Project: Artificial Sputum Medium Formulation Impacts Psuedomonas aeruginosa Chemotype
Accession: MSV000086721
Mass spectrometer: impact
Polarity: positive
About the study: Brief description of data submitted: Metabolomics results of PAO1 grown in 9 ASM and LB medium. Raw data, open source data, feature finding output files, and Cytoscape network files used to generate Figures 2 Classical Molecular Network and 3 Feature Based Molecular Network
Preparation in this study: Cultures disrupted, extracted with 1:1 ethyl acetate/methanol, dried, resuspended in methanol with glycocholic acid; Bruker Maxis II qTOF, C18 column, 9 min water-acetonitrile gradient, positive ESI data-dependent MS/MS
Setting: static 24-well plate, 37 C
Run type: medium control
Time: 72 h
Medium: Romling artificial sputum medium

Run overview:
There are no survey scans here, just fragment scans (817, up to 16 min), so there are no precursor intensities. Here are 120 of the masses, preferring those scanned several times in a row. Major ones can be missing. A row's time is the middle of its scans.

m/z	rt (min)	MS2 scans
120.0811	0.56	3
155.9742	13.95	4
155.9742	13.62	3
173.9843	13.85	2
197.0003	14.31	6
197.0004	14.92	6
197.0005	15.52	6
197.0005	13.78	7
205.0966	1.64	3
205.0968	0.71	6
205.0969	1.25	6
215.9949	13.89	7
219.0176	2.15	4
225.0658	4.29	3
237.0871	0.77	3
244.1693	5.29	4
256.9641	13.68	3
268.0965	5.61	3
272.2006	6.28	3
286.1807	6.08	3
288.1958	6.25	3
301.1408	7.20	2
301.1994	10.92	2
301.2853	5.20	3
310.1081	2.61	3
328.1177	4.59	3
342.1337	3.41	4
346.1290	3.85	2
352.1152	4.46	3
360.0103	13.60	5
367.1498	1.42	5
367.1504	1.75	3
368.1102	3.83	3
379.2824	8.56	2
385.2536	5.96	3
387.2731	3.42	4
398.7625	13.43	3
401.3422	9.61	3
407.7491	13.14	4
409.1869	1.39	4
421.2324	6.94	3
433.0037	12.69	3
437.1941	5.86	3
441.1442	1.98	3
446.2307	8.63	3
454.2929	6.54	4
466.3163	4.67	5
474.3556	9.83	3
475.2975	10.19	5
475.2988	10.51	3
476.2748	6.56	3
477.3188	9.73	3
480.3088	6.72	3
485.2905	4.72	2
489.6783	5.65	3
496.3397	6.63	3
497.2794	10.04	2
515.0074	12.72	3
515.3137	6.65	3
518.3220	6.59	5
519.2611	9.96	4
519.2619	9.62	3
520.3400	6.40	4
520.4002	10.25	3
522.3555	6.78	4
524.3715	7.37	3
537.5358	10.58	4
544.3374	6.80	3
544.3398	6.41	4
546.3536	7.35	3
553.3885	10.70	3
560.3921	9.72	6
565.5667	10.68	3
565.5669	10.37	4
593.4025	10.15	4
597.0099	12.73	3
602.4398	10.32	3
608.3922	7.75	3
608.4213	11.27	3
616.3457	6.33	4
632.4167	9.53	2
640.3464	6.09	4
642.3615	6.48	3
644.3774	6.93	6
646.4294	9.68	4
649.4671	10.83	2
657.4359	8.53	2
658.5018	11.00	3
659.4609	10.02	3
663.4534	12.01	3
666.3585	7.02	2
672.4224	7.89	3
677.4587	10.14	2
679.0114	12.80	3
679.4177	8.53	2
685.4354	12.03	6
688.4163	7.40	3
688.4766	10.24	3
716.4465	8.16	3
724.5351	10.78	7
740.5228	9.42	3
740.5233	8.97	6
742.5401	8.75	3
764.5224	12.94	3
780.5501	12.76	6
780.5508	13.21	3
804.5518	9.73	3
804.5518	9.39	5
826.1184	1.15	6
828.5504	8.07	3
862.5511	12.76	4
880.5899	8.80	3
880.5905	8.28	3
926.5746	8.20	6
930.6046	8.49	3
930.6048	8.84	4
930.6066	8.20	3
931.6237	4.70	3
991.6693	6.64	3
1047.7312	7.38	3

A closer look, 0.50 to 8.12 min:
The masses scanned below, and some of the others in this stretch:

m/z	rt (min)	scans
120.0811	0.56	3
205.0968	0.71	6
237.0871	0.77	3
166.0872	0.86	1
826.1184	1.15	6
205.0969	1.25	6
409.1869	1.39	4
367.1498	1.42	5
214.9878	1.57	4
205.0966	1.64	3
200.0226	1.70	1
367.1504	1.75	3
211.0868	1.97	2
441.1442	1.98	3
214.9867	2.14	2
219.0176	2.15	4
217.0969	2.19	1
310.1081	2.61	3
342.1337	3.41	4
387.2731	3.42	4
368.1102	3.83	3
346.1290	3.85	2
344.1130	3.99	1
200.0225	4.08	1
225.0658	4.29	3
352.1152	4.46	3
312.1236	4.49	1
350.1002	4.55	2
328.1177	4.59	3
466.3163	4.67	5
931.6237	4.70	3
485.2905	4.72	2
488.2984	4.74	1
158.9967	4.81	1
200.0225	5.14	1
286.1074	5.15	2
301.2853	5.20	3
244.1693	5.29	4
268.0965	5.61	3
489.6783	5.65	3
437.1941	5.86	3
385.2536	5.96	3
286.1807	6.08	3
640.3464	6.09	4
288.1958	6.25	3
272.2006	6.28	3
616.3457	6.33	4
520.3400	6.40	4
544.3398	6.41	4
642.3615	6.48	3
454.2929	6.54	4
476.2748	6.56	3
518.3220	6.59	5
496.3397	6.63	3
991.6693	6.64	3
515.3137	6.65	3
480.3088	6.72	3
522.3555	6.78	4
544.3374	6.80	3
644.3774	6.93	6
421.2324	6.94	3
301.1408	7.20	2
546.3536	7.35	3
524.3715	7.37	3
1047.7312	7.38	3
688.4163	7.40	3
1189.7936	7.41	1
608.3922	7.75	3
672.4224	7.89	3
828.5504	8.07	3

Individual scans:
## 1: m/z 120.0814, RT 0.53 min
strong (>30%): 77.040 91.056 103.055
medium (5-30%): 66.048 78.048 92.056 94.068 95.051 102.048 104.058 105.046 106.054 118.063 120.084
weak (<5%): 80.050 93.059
Best ion formula, uncertain: C8H10N+. A better scan would help confirm this. Some main peaks are unassigned, so the spectrum may be mixed.

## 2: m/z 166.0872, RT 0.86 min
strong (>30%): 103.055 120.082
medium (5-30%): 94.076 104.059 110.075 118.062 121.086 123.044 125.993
Losses from the precursor: CH2O2 to 120.082. Fragments with one fitting formula: 103.055 C8H7+. No formula scored well. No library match.

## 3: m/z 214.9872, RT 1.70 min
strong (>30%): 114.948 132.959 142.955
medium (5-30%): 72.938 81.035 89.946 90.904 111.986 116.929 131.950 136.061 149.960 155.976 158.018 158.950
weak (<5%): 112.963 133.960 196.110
Likely inorganic or metal-containing ion.

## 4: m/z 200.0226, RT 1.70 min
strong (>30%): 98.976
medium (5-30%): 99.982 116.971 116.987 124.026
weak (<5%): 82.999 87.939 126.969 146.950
Likely inorganic or metal-containing ion.

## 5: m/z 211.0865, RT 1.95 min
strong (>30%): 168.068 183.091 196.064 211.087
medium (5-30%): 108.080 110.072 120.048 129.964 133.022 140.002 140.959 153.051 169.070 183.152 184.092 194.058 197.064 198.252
Likely formula C13H10N2O ([M+H]+, ion C13H11N2O+). A better scan would help confirm this.
Fragment ions: 211.087 C13H11N2O+ precursor; 196.064 C12H8N2O+•; 183.091 C12H11N2+ loss of CO; 168.068 C11H8N2+•
Chance of each structure for C13H10N2O [M+H]+: Pyocyanin, C[n+]1c2ccccc2nc2c([O-])cccc21, p=18%; other, p=82%

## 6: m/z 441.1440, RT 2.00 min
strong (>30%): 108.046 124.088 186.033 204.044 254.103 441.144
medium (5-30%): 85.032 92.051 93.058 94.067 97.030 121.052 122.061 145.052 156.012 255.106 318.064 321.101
Likely Cc1cc(C)nc(NS(=O)(=O)c2ccc(NC3OC(CO)C(O)C(O)C3O)cc2)n1 (C18H24N4O7S, [M+H]+).
Fragment ions: 441.144 C18H25N4O7S+ precursor; 254.103 C12H16NO5+ from *c1ccc(NC2OC(CO)C(O)C(O)C2O)cc1; 186.033 C6H8N3O2S+ from *S(=O)(=O)Nc1nc(C)cc(C)n1; 156.012 C6H6NO2S+; 145.052 C7H5N4+; 124.088 C6H10N3+ from *Nc1nc(C)cc(C)n1; 122.061 C7H8NO+; 121.052 C7H7NO+•; 93.058 C6H7N+•
Chance of each structure for C18H24N4O7S [M+H]+: Cc1cc(C)nc(NS(=O)(=O)c2ccc(NC3OC(CO)C(O)C(O)C3O)cc2)n1, p=76%; other, p=24%

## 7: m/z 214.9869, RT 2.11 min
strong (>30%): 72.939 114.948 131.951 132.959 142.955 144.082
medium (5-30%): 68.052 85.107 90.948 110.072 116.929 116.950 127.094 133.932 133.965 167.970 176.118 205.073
Likely inorganic or metal-containing ion.

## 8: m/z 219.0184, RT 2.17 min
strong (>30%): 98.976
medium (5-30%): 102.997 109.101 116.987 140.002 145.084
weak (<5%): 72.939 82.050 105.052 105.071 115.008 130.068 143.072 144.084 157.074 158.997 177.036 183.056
Likely inorganic or metal-containing ion. A better scan would help confirm this.

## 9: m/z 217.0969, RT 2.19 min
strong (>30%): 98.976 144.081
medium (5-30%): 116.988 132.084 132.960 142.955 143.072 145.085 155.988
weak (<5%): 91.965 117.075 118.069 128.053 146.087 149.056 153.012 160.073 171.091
Likely formula C12H12N2O2 ([M+H]+, ion C12H13N2O2+). A better scan would help confirm this.
Fragment ions: 144.081 C10H10N+ loss of C2H3NO2; 143.072 C10H9N+•

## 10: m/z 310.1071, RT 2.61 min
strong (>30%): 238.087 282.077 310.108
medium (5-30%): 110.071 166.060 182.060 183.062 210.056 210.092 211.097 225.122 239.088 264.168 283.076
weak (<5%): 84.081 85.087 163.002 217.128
Best ion formula, uncertain: C18H16NO4+.
Fragment ions: 310.108 C18H16NO4+ precursor; 282.077 C16H12NO4+ loss of C2H4; 238.087 C15H12NO2+ loss of C3H4O2; 210.092 C14H12NO+; 210.056 C13H8NO2+; 182.060 C12H8NO+

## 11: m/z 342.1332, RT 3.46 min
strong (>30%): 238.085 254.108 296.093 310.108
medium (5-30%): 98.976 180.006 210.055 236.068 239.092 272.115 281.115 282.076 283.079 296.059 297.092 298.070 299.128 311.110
Ion formula C19H20NO5+; adduct and structure open.
Fragment ions: 310.108 C18H16NO4+ loss of CH4O; 299.128 C18H19O4+ loss of HNCO; 296.093 C17H14NO4+ loss of C2H6O; 282.076 C16H12NO4+ loss of C3H8O; 239.092 C12H15O5+; 238.085 C12H14O5+•; 236.068 C12H12O5+•; 210.055 C13H8NO2+
Chance of each structure for C19H21NO6 [M+H-H2O]+: Oxodipine, CCOC(=O)C1=C(C)NC(C)=C(C(=O)OC)C1c1cccc2c1OCO2, p=23%; other, p=77%

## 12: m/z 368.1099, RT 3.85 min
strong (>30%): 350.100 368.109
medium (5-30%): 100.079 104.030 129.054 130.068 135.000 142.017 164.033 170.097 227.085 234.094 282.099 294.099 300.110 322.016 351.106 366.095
Best ion formula, uncertain: C18H19NNaO6+. A better scan would help confirm this.
Fragment ions: 368.109 C18H19NNaO6+ precursor; 350.100 C18H17NNaO5+ loss of H2O; 294.099 C14H16NO6+ loss of C4H3Na; 282.099 C13H16NO6+ loss of C5H3Na; 170.097 C12H12N+; 129.054 C6H9O3+

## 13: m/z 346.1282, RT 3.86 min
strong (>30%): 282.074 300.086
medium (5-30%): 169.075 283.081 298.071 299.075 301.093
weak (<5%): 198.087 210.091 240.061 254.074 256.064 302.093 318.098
Best ion formula, uncertain: C18H20NO6+. A better scan would help confirm this.

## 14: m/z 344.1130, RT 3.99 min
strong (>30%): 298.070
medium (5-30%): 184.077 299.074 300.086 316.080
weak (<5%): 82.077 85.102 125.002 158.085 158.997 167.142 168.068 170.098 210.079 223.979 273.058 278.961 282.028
Likely metal adduct ion.

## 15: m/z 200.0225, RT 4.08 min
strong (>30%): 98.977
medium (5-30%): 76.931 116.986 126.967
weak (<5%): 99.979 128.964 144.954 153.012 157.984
Likely inorganic or metal-containing ion.

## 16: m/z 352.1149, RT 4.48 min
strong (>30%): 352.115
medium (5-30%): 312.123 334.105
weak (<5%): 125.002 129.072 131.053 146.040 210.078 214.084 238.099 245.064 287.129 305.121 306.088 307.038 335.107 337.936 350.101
Best ion formula, uncertain: C18H19NNaO5+. A better scan would help confirm this.
Fragment ions: 352.115 C18H19NNaO5+ precursor; 334.105 C18H17NNaO4+ loss of H2O; 312.123 C18H18NO4+ loss of HNaO; 287.129 C17H19O4+ loss of CNNaO; 214.084 C11H13NNaO2+
Chance of each structure for C18H19NO5 [M+Na]+: 4,5-dimethoxy-2-(3-phenylpropanoylamino)benzoic acid, COc1cc(NC(=O)CCc2ccccc2)c(C(=O)O)cc1OC, p=17%; other, p=83%

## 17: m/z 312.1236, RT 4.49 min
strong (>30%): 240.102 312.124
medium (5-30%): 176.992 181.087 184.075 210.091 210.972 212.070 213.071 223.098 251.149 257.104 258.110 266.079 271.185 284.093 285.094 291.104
Best ion formula, uncertain: C18H18NO4+.
Fragment ions: 312.124 C18H18NO4+ precursor; 284.093 C16H14NO4+ loss of C2H4; 257.104 C15H15NO3+•; 240.102 C15H14NO2+ loss of C3H4O2; 212.070 C13H10NO2+; 210.091 C14H12NO+; 181.087 C10H13O3+

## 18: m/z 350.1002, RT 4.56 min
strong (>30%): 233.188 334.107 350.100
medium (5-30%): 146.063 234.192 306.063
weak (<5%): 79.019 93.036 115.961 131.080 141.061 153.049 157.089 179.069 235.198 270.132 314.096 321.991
Best ion formula, uncertain: C18H17NNaO5+. A better scan would help confirm this.

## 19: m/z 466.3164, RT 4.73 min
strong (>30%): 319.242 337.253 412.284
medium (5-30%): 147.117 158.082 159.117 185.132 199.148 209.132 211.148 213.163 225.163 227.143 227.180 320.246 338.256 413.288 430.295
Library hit: glycocholic acid; C26H43NO6; [M+H]+; CC(CCC(=O)NCC(=O)O)C1CCC2C3C(O)CC4CC(O)CCC4(C)C3CC(O)C12C.
Fragment ions: 412.284 C26H38NO3+ loss of 3 H2O; 337.253 C24H33O+; 319.242 C24H31+; 227.180 C17H23+; 227.143 C16H19O+; 213.163 C16H21+; 211.148 C16H19+; 209.132 C16H17+; 199.148 C15H19+; 185.132 C14H17+; 159.117 C12H15+; 158.082 C7H12NO3+ from *C(C)CCC(=O)NCC(=O)O; 147.117 C11H15+

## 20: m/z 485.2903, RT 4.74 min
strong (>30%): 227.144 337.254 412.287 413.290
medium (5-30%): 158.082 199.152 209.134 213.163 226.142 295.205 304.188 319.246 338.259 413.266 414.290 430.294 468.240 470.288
Fragments with one fitting formula: 158.082 C7H12NO3+. No formula scored well. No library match.

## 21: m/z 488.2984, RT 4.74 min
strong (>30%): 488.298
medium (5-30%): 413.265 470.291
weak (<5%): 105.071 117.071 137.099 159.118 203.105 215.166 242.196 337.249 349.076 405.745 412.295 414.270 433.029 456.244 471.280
Comes out with scan 19, and the two masses fit one molecule, C26H43NO6, as [M+H]+ there and [M+Na]+ here. [M+Na]+ of C26H43NO6; probably glycocholic acid, CC(CCC(=O)NCC(=O)O)C1CCC2C3C(O)CC4CC(O)CCC4(C)C3CC(O)C12C or a near isomer.

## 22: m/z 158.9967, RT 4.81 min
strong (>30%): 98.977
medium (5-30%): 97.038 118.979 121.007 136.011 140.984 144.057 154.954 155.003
Losses from the precursor: C2H4O2 to 98.977. Candidate ion formulas, none certain: C3H9ClO3P+ 0.08. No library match.

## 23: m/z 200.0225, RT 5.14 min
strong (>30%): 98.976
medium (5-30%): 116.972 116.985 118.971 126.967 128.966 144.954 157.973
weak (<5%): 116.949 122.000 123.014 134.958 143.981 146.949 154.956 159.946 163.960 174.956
Likely inorganic or metal-containing ion.

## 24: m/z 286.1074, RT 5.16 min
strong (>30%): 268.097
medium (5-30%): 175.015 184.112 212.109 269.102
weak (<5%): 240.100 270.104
Likely Coumarin 343, O=C(O)c1cc2cc3c4c(c2oc1=O)CCCN4CCC3 (C16H15NO4, [M+H]+).
Fragment ions: 268.097 C16H14NO3+ loss of H2O; 184.112 C13H14N+
Chance of each structure for C16H15NO4 [M+H]+: Coumarin 343, O=C(O)c1cc2cc3c4c(c2oc1=O)CCCN4CCC3, p=82%; other, p=18%

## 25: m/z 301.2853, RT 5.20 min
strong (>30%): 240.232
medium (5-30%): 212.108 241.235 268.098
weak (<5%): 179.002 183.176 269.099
Tentatively lauramidopropyl dimethylamine oxide, CCCCCCCCCCCC(=O)NCCC[N+](C)(C)[O-] or a related isomer (C17H36N2O2, [M+H]+).
Fragment ions: 240.232 C15H30NO+ loss of C2H7NO

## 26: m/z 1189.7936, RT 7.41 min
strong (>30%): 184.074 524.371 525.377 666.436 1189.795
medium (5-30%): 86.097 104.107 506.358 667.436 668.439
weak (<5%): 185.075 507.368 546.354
Fragments with one fitting formula: 104.107 C5H14NO+, 86.097 C5H12N+. No formula scored well. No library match.

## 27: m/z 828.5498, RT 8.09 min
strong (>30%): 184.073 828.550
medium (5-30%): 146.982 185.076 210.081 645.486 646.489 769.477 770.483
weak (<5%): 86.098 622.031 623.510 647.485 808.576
Best ion formula, uncertain: C46H80NNaO8P+. Class: Glycerophospholipids.
Fragment ions: 828.550 C46H80NNaO8P+ precursor; 769.477 C43H71NaO8P+ loss of C3H9N; 146.982 C2H5NaO4P+

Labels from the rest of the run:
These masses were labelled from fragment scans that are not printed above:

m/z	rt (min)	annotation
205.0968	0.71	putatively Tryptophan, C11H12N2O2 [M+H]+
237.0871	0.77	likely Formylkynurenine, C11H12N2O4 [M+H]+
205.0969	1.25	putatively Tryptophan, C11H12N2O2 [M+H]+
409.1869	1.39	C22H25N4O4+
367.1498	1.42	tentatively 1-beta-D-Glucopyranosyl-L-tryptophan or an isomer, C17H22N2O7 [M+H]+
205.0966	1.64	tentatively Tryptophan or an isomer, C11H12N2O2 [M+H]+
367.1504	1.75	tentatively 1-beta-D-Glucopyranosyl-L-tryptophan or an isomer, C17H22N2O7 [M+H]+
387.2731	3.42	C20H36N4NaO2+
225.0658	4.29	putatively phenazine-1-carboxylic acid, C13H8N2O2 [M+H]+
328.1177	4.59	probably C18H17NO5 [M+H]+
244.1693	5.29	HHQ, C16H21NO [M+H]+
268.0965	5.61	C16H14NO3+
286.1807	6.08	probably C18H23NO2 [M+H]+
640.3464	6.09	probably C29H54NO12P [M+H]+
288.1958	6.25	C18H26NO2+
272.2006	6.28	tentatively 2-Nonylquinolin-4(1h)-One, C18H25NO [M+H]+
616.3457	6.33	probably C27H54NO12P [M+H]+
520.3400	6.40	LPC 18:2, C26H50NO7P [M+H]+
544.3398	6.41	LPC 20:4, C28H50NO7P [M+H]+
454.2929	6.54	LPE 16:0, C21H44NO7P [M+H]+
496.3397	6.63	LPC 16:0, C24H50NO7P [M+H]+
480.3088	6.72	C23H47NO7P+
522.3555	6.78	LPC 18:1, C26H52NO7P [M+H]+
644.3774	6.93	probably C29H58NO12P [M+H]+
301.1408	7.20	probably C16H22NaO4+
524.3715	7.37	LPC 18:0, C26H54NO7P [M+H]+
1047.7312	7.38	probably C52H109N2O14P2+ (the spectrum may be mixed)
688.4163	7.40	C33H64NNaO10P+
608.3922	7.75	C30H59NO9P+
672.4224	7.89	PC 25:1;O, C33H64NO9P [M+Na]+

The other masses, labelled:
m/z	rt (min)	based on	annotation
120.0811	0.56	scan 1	tentatively C8H10N+ (the spectrum may be mixed)
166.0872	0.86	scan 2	unlabelled
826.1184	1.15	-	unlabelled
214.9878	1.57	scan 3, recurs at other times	probably an inorganic or metal-containing ion (perhaps background, or a peak's tail)
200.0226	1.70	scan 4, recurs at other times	probably an inorganic or metal-containing ion (perhaps background, or a peak's tail)
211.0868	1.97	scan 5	probably C13H10N2O [M+H]+
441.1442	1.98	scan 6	likely Cc1cc(C)nc(NS(=O)(=O)c2ccc(NC3OC(CO)C(O)C(O)C3O)cc2)n1, C18H24N4O7S [M+H]+
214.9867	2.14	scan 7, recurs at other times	probably an inorganic or metal-containing ion (perhaps background, or a peak's tail)
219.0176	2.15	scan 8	probably an inorganic or metal-containing ion
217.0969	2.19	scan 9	probably C12H12N2O2 [M+H]+
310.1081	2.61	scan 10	tentatively C18H16NO4+
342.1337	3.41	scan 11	C19H20NO5+
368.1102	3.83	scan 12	tentatively C18H19NNaO6+
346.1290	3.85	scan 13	tentatively C18H20NO6+
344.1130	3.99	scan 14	probably a metal adduct ion
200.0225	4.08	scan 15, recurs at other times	probably an inorganic or metal-containing ion (perhaps background, or a peak's tail)
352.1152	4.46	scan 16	tentatively C18H19NNaO5+
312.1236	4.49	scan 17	tentatively C18H18NO4+
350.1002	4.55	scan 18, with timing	probably [M+Na]+ of the molecule that gives 328.1177 (C18H17NO5)
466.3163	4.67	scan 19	putatively glycocholic acid, C26H43NO6 [M+H]+
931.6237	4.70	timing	probably [2M+H]+ of the molecule that gives 466.3163 (putatively glycocholic acid)
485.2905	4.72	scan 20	unlabelled
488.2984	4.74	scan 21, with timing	probably [M+Na]+ of the molecule that gives 466.3163 (putatively glycocholic acid)
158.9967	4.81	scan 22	unlabelled
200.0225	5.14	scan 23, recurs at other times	probably an inorganic or metal-containing ion (perhaps background, or a peak's tail)
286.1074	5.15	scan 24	likely Coumarin 343, C16H15NO4 [M+H]+, usually a lab contaminant
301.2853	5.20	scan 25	tentatively lauramidopropyl dimethylamine oxide or an isomer, C17H36N2O2 [M+H]+, usually a lab contaminant
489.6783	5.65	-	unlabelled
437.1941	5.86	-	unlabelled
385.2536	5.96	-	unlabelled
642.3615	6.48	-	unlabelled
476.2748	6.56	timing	probably [M+Na]+ of the molecule that gives 454.2929 (LPE 16:0)
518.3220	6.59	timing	probably [M+Na]+ of the molecule that gives 496.3397 (LPC 16:0)
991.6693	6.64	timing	probably [2M+H]+ of the molecule that gives 496.3397 (LPC 16:0)
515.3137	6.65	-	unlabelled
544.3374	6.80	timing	probably [M+Na]+ of the molecule that gives 522.3555 (LPC 18:1)
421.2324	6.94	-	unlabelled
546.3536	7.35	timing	probably [M+Na]+ of the molecule that gives 524.3715 (LPC 18:0)
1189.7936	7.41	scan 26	unlabelled
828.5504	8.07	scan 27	tentatively C46H80NNaO8P+

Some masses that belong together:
- At 4.59 min, 2 masses probably come from one molecule, C18H17NO5: 328.1177 [M+H]+ and 350.1002 [M+Na]+.
- At 4.67 min, 3 masses probably come from one molecule, putatively glycocholic acid (C26H43NO6): 466.3163 [M+H]+, 488.2984 [M+Na]+ and 931.6237 [2M+H]+.
- At 6.54 min, 2 masses probably come from one molecule, LPE 16:0 (C21H44NO7P): 454.2929 [M+H]+ and 476.2748 [M+Na]+.
- At 6.63 min, 3 masses probably come from one molecule, LPC 16:0 (C24H50NO7P): 496.3397 [M+H]+, 518.3220 [M+Na]+ and 991.6693 [2M+H]+.
- At 6.78 min, 2 masses probably come from one molecule, LPC 18:1 (C26H52NO7P): 522.3555 [M+H]+ and 544.3374 [M+Na]+.
- At 7.37 min, 2 masses probably come from one molecule, LPC 18:0 (C26H54NO7P): 524.3715 [M+H]+ and 546.3536 [M+Na]+.